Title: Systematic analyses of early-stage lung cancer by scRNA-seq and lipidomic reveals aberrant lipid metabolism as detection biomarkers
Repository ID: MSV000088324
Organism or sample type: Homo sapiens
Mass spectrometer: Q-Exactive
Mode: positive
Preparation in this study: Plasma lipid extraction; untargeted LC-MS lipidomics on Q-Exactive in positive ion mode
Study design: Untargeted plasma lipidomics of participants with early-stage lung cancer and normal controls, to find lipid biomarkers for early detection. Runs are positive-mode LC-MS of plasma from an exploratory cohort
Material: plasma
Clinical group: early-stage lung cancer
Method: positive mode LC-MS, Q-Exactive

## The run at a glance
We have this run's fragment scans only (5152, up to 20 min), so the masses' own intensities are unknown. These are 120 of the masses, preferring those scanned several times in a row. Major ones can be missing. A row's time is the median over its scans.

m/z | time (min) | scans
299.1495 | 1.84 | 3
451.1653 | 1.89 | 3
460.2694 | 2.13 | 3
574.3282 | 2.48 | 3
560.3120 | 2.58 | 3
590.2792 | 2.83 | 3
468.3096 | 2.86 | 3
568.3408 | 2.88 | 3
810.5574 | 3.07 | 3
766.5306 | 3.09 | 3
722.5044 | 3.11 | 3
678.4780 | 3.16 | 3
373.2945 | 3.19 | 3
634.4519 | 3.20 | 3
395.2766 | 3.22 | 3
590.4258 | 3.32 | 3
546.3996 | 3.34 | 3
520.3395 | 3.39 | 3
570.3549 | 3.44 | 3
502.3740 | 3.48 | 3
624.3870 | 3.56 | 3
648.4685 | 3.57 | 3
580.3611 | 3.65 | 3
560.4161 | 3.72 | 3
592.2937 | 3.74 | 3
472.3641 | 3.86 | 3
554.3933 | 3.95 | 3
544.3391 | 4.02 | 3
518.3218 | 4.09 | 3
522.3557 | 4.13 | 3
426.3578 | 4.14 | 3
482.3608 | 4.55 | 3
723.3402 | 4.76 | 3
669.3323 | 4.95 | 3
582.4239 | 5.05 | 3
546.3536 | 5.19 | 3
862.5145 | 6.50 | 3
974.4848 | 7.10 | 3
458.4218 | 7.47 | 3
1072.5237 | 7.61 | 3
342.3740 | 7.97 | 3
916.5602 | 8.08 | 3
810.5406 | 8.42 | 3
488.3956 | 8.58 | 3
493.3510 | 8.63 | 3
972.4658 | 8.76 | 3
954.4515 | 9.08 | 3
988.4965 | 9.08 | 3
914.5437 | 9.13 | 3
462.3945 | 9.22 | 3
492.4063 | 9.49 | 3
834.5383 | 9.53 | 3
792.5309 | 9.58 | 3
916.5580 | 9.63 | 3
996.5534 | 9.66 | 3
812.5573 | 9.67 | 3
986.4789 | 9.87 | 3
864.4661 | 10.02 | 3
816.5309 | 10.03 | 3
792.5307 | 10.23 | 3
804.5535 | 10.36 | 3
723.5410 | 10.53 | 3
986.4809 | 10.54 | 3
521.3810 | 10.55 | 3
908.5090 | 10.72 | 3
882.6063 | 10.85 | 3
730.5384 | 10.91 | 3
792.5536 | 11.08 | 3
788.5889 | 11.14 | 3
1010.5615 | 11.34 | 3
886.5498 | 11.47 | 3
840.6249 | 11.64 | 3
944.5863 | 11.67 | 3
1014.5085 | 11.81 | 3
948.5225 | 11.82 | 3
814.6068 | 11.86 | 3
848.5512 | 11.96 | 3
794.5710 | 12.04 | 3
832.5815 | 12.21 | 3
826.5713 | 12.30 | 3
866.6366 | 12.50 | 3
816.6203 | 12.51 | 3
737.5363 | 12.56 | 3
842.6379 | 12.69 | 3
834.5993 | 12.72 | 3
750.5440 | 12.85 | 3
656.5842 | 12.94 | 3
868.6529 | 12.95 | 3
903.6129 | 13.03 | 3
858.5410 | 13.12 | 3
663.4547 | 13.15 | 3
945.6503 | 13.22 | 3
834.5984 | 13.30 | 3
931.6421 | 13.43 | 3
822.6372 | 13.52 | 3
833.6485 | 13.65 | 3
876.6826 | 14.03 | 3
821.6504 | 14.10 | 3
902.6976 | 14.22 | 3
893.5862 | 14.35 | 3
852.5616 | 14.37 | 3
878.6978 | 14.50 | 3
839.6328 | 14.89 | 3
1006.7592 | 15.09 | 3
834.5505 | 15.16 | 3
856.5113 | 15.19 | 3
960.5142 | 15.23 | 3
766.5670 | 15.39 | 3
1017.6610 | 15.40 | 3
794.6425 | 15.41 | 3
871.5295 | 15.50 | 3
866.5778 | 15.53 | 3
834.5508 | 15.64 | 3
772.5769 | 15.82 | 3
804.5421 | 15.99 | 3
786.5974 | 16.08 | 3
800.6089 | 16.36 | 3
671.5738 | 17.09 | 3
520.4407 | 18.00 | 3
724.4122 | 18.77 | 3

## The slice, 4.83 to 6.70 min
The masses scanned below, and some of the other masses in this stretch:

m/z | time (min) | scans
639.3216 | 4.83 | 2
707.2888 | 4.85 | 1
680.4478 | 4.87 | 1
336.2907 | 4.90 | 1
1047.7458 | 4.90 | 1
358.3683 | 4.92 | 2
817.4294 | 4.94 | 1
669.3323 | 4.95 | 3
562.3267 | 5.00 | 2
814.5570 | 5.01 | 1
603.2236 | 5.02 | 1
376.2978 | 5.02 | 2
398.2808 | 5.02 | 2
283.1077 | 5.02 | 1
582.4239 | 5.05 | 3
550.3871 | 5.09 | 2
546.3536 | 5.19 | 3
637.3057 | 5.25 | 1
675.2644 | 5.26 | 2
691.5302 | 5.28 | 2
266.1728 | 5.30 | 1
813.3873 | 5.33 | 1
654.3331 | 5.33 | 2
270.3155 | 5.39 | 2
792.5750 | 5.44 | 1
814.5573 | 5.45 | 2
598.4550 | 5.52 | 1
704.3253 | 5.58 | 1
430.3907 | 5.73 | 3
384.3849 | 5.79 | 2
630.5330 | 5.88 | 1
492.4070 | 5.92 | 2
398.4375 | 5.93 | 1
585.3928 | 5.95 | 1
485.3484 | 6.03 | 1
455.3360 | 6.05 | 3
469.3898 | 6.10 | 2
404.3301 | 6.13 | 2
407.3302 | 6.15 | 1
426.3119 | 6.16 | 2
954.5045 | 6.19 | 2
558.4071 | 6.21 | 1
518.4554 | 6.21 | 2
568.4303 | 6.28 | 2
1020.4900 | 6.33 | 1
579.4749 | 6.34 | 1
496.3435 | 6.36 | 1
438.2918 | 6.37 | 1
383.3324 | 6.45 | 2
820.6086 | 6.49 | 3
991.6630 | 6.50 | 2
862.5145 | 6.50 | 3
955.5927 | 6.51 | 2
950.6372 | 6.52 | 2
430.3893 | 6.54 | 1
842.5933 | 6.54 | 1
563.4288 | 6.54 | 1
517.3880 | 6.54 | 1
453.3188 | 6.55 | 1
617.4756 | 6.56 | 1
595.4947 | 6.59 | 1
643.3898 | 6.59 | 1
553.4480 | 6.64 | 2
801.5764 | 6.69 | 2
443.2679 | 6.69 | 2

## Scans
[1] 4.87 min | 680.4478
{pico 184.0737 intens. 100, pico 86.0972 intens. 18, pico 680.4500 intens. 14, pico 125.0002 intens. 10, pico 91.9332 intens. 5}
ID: Composition C34H67NO10P+; not identified further. Confidence 0.99. Likely class: Glycerophospholipids.
Annotated peaks:
m/z 86.0972 C5H12N+
m/z 125.0002 C2H6O4P+
m/z 680.4500 C34H67NO10P+ (precursor)

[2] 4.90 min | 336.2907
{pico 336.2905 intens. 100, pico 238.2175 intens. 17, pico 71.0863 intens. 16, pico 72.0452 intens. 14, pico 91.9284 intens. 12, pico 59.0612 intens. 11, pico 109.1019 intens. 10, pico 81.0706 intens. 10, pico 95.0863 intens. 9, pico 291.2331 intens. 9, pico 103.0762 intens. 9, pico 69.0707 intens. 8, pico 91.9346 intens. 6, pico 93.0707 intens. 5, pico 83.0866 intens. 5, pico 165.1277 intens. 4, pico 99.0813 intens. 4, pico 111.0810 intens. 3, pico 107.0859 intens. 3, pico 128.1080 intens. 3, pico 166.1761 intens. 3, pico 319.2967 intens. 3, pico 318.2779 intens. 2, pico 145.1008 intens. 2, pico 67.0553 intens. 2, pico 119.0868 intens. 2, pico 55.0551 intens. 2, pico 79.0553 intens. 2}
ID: Best ion formula, uncertain: C21H38NO2+. Confidence 0.62.
Annotated peaks:
m/z 55.0551 C4H7+
m/z 67.0553 C5H7+
m/z 69.0707 C5H9+
m/z 71.0863 C5H11+
m/z 72.0452 C3H6NO+
m/z 79.0553 C6H7+
m/z 81.0706 C6H9+
m/z 83.0866 C6H11+
m/z 93.0707 C7H9+
m/z 95.0863 C7H11+
m/z 99.0813 C6H11O+
m/z 103.0762 C5H11O2+
m/z 107.0859 C8H11+
m/z 109.1019 C8H13+
m/z 111.0810 C7H11O+
m/z 119.0868 C9H11+
m/z 128.1080 C7H14NO+
m/z 145.1008 C11H13+
m/z 165.1277 C11H17O+
m/z 238.2175 C15H28NO+ loss of C6H10O
m/z 291.2331 C19H31O2+ loss of C2H7N
m/z 336.2905 C21H38NO2+ (precursor)

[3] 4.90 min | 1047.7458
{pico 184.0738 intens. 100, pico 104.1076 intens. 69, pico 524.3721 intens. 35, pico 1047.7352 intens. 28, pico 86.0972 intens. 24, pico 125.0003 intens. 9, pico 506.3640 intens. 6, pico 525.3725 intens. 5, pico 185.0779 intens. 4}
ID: By mass alone: 104.1076 C5H14NO+, 86.0972 C5H12N+. Possible markers: 104.1076 (choline).

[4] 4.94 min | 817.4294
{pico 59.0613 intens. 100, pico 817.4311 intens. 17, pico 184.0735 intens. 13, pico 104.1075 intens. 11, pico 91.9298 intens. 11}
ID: By mass alone: 104.1075 C5H14NO+, 59.0613 C2H7N2+.

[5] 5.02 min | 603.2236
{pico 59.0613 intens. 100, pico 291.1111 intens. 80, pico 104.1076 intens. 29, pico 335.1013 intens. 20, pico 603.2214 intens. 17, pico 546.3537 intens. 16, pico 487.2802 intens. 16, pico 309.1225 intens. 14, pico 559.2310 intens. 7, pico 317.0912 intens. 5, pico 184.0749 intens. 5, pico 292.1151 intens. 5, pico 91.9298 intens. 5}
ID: By mass alone: 104.1076 C5H14NO+, 59.0613 C2H7N2+. Possible markers: 104.1076 (choline).

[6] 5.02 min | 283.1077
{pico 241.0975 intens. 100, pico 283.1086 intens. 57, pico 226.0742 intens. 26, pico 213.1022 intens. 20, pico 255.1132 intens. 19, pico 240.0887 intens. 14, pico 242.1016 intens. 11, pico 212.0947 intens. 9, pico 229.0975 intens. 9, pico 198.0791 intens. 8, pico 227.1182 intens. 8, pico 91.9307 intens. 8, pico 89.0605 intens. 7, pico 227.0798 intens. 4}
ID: Best ion formula, uncertain: C16H15N2O3+. This spectrum alone may not be enough to confirm it. Confidence 0.63.
Annotated peaks:
m/z 213.1022 C13H13N2O+ loss of C3H2O2
m/z 226.0742 C13H10N2O2+•
m/z 227.1182 C14H15N2O+ loss of C2O2
m/z 229.0975 C13H13N2O2+ loss of C3H2O
m/z 241.0975 C14H13N2O2+ loss of C2H2O
m/z 255.1132 C15H15N2O2+ loss of CO
m/z 283.1086 C16H15N2O3+ (precursor)

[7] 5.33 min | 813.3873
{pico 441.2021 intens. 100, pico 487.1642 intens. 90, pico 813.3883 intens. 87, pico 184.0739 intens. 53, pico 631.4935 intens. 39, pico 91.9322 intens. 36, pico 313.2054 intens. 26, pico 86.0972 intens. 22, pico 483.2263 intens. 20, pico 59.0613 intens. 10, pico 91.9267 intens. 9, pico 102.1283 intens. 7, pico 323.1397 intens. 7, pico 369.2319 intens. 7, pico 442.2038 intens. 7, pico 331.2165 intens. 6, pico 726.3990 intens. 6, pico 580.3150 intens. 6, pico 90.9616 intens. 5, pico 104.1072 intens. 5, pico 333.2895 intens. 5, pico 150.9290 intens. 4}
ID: By mass alone: 102.1283 C6H16N+, 86.0972 C5H12N+, 59.0613 C2H7N2+.

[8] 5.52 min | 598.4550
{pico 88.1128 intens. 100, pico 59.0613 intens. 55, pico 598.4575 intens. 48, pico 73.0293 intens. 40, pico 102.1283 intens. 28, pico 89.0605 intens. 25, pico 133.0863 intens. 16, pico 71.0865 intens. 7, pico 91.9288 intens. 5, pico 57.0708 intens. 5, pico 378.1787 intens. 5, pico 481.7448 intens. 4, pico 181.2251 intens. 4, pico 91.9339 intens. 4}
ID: By mass alone: 102.1283 C6H16N+, 89.0605 C4H9O2+, 88.1128 C5H14N+, 73.0293 C3H5O2+, 71.0865 C5H11+, 59.0613 C2H7N2+. Possible markers: 89.0605 (polyethylene glycol unit).

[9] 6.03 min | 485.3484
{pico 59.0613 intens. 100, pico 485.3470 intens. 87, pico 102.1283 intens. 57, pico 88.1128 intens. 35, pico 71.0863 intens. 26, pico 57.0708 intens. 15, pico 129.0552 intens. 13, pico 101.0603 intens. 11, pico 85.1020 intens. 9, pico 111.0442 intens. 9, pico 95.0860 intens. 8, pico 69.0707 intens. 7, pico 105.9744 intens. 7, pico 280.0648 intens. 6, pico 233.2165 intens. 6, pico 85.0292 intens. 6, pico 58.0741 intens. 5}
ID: Candidate ion formulas, none certain: C28H45N4O3+ 0.11. By mass alone: 102.1283 C6H16N+, 95.0860 C7H11+, 88.1128 C5H14N+, 85.1020 C6H13+, 85.0292 C4H5O2+, 71.0863 C5H11+, 69.0707 C5H9+, 59.0613 C2H7N2+, 57.0708 C4H9+.

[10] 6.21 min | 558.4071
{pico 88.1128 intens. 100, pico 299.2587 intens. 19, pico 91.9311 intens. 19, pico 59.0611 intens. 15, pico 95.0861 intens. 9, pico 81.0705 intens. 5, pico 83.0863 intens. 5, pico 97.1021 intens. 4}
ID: By mass alone: 95.0861 C7H11+, 88.1128 C5H14N+, 81.0705 C6H9+, 59.0611 C2H7N2+.

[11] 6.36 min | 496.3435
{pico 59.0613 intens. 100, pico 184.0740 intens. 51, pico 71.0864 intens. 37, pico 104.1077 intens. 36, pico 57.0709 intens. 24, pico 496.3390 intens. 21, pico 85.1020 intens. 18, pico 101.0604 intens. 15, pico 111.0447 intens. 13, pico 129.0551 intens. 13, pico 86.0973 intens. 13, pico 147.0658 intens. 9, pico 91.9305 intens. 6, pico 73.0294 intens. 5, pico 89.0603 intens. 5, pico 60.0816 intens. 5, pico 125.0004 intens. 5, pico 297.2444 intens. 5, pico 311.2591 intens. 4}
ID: Composition C24H51NO7P+; not identified further. Confidence 0.95. Likely class: Glycerophospholipids.
Annotated peaks:
m/z 57.0709 C4H9+
m/z 60.0816 C3H10N+
m/z 71.0864 C5H11+
m/z 73.0294 C3H5O2+
m/z 85.1020 C6H13+
m/z 86.0973 C5H12N+
m/z 101.0604 C5H9O2+
m/z 104.1077 C5H14NO+
m/z 111.0447 C6H7O2+
m/z 125.0004 C2H6O4P+
m/z 129.0551 C6H9O3+
m/z 147.0658 C6H11O4+
m/z 297.2444 C18H33O3+
m/z 311.2591 C19H35O3+
m/z 496.3390 C24H51NO7P+ (precursor)

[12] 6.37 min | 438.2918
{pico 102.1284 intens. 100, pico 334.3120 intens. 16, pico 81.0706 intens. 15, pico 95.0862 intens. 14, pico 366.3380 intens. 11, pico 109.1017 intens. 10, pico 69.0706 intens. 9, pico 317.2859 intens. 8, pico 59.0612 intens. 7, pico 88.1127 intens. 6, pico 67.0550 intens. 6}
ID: By mass alone: 109.1017 C8H13+, 102.1284 C6H16N+, 95.0862 C7H11+, 88.1127 C5H14N+, 81.0706 C6H9+, 69.0706 C5H9+, 67.0550 C5H7+, 59.0612 C2H7N2+.

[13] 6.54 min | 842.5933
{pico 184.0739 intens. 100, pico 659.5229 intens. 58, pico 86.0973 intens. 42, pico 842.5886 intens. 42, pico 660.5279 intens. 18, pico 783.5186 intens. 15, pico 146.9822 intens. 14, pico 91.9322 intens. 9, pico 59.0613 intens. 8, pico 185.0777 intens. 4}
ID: By mass alone: 86.0973 C5H12N+, 59.0613 C2H7N2+.

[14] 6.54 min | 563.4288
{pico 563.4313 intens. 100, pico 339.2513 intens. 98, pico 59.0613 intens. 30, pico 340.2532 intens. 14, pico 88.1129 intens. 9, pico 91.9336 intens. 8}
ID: By mass alone: 88.1129 C5H14N+, 59.0613 C2H7N2+.

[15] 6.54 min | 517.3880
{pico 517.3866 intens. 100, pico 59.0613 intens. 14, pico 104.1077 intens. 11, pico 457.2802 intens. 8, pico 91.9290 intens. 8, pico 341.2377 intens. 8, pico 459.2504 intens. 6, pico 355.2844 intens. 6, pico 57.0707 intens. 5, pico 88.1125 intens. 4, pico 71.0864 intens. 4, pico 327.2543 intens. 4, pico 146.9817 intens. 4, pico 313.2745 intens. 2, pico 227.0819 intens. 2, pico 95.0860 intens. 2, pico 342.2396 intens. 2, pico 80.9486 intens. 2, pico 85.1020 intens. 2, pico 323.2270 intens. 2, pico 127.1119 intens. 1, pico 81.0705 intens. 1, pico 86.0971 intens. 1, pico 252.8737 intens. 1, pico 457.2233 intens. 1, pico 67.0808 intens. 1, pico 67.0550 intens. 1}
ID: By mass alone: 104.1077 C5H14NO+, 95.0860 C7H11+, 88.1125 C5H14N+, 86.0971 C5H12N+, 85.1020 C6H13+, 81.0705 C6H9+, 71.0864 C5H11+, 67.0550 C5H7+, 59.0613 C2H7N2+, 57.0707 C4H9+. Possible markers: 104.1077 (choline).

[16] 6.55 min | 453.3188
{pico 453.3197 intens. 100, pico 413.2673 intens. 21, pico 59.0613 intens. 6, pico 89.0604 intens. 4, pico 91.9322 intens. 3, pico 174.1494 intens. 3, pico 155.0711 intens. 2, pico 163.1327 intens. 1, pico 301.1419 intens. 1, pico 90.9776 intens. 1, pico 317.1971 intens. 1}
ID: Best ion formula, uncertain: C24H46NaO6+. This scan alone may not settle the call.

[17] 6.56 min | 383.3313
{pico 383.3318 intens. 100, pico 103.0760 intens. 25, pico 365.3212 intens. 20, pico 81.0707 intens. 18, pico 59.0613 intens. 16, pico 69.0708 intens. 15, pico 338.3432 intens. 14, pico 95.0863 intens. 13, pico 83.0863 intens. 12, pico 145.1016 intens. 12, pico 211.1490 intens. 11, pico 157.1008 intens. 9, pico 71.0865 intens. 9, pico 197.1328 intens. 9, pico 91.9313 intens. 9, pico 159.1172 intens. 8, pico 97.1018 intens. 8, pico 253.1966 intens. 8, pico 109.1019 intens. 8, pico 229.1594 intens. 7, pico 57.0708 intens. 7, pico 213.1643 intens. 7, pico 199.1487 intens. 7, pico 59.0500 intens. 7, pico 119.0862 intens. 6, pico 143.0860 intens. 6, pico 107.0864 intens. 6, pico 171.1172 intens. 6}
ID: Composition C27H43O+; not identified further. Confidence 0.99. Likely class: Steroids and steroid derivatives.
Annotated peaks:
m/z 57.0708 C4H9+
m/z 59.0500 C3H7O+
m/z 69.0708 C5H9+
m/z 71.0865 C5H11+
m/z 81.0707 C6H9+
m/z 83.0863 C6H11+
m/z 95.0863 C7H11+
m/z 97.1018 C7H13+
m/z 107.0864 C8H11+
m/z 109.1019 C8H13+
m/z 119.0862 C9H11+
m/z 143.0860 C11H11+
m/z 145.1016 C11H13+
m/z 159.1172 C12H15+
m/z 171.1172 C13H15+
m/z 197.1328 C15H17+
m/z 199.1487 C15H19+
m/z 211.1490 C16H19+
m/z 213.1643 C16H21+
m/z 229.1594 C16H21O+
m/z 253.1966 C19H25+
m/z 365.3212 C27H41+ loss of H2O
m/z 383.3318 C27H43O+ (precursor)

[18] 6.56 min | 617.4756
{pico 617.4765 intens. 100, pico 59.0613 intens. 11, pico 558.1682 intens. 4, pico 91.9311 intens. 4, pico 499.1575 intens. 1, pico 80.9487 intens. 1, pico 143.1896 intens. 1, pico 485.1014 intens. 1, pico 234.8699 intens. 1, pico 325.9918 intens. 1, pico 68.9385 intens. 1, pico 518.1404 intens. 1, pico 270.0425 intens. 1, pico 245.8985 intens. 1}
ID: Best ion formula, uncertain: C36H66NaO6+. This scan alone may not settle the call.

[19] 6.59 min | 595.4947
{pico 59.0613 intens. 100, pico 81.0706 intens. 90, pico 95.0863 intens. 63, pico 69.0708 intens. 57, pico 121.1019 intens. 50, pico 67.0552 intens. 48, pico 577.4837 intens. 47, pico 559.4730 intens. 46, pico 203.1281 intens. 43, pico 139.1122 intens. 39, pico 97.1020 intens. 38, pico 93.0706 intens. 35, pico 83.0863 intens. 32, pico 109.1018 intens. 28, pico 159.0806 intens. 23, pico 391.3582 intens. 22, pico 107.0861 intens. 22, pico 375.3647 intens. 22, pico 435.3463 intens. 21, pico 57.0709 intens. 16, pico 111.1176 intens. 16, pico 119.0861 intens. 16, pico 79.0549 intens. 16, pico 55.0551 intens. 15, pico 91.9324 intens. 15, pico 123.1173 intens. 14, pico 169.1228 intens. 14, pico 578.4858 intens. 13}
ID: Best ion formula, uncertain: C36H67O6+. Confidence 0.88.
Annotated peaks:
m/z 55.0551 C4H7+
m/z 57.0709 C4H9+
m/z 67.0552 C5H7+
m/z 69.0708 C5H9+
m/z 79.0549 C6H7+
m/z 81.0706 C6H9+
m/z 83.0863 C6H11+
m/z 93.0706 C7H9+
m/z 95.0863 C7H11+
m/z 97.1020 C7H13+
m/z 107.0861 C8H11+
m/z 109.1018 C8H13+
m/z 111.1176 C8H15+
m/z 119.0861 C9H11+
m/z 121.1019 C9H13+
m/z 123.1173 C9H15+
m/z 139.1122 C9H15O+
m/z 159.0806 C11H11O+
m/z 169.1228 C10H17O2+
m/z 203.1281 C10H19O4+
m/z 375.3647 C26H47O+
m/z 391.3582 C26H47O2+
m/z 435.3463 C27H47O4+
m/z 559.4730 C36H63O4+ loss of 2 H2O
m/z 577.4837 C36H65O5+ loss of H2O

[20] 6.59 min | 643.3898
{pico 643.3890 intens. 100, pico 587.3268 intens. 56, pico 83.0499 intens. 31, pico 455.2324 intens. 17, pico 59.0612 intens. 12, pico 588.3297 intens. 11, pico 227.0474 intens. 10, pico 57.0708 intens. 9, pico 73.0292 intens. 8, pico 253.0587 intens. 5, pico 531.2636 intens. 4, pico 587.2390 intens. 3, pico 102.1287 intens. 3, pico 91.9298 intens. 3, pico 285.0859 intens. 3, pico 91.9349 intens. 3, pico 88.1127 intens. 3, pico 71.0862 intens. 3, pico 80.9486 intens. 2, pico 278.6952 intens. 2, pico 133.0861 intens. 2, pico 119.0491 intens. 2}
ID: By mass alone: 102.1287 C6H16N+, 73.0292 C3H5O2+, 59.0612 C2H7N2+, 57.0708 C4H9+.

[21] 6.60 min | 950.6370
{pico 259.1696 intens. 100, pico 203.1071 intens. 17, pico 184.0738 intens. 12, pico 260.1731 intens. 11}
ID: Best ion formula, uncertain: C56H88NO11+. Confidence 0.51.
Annotated peaks:
m/z 203.1071 C13H15O2+
m/z 259.1696 C17H23O2+

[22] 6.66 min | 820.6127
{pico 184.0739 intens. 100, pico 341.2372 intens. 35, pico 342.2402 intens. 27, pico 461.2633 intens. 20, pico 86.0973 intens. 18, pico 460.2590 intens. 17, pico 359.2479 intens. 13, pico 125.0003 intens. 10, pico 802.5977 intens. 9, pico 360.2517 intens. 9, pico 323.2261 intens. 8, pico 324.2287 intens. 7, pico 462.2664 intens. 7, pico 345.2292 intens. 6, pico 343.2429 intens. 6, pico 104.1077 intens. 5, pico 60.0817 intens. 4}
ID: By mass alone: 104.1077 C5H14NO+, 86.0973 C5H12N+.

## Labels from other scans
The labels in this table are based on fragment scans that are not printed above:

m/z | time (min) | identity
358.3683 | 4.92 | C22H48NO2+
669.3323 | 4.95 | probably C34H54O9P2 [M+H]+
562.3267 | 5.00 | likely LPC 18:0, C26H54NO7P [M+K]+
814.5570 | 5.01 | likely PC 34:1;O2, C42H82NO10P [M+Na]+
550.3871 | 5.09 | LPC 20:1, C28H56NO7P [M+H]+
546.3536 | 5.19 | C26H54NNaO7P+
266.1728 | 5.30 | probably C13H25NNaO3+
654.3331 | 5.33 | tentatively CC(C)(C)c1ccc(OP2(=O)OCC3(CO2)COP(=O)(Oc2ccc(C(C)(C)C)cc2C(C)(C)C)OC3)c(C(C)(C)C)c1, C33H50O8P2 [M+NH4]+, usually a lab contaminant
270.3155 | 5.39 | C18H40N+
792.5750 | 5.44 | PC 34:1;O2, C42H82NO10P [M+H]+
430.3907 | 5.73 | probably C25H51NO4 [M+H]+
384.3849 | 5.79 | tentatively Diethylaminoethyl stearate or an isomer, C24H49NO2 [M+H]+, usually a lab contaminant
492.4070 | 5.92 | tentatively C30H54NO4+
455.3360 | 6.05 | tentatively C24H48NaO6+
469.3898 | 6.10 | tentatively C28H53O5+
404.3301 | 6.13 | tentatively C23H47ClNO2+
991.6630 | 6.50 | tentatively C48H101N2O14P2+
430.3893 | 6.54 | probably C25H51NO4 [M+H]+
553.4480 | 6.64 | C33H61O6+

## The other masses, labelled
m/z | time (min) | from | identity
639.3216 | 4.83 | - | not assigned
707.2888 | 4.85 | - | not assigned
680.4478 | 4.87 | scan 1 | C34H67NO10P+
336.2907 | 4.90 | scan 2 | tentatively C21H38NO2+
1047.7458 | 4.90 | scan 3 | not assigned
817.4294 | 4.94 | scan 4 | not assigned
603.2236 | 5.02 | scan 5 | not assigned
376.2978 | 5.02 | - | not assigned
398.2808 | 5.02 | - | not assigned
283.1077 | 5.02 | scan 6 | tentatively C16H15N2O3+
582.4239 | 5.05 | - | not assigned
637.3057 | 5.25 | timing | probably [M+H]+ of the molecule that gives 654.3331 (C33H50O8P2), usually a lab contaminant
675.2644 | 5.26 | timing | probably [M+K]+ of the molecule that gives 654.3331 (C33H50O8P2), usually a lab contaminant
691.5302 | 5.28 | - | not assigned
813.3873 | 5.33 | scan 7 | not assigned
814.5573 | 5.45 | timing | probably [M+Na]+ of the molecule that gives 792.5750 (PC 34:1;O2)
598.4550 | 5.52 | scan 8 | not assigned
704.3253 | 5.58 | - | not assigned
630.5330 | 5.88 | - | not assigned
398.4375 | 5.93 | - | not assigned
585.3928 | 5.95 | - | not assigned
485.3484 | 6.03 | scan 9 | not assigned
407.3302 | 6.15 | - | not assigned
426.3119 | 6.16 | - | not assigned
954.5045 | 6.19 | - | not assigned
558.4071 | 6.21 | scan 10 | not assigned
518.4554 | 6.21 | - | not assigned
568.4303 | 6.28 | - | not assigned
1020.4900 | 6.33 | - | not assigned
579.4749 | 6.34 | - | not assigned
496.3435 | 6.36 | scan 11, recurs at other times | C24H51NO7P+ (perhaps background, or a peak's tail)
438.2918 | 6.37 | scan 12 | not assigned
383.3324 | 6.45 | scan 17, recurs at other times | C27H43O+ (perhaps background, or a peak's tail)
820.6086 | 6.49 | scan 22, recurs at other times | not assigned (perhaps background, or a peak's tail)
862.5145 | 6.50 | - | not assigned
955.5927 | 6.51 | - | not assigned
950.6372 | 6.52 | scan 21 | tentatively C56H88NO11+
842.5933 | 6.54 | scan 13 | not assigned
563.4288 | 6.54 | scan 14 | not assigned
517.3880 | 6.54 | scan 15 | not assigned
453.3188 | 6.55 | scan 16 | tentatively C24H46NaO6+
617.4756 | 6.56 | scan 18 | tentatively C36H66NaO6+
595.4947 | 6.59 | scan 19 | tentatively C36H67O6+
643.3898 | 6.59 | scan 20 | not assigned
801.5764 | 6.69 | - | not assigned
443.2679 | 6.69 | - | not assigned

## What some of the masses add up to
- At 5.33 min, 3 masses probably come from one molecule, tentatively CC(C)(C)c1ccc(OP2(=O)OCC3(CO2)COP(=O)(Oc2ccc(C(C)(C)C)cc2C(C)(C)C)OC3)c(C(C)(C)C)c1 (C33H50O8P2), usually a lab contaminant: 654.3331 [M+NH4]+, 637.3057 [M+H]+ and 675.2644 [M+K]+.
- At 5.44 min, 2 masses probably come from one molecule, PC 34:1;O2 (C42H82NO10P): 792.5750 [M+H]+ and 814.5573 [M+Na]+.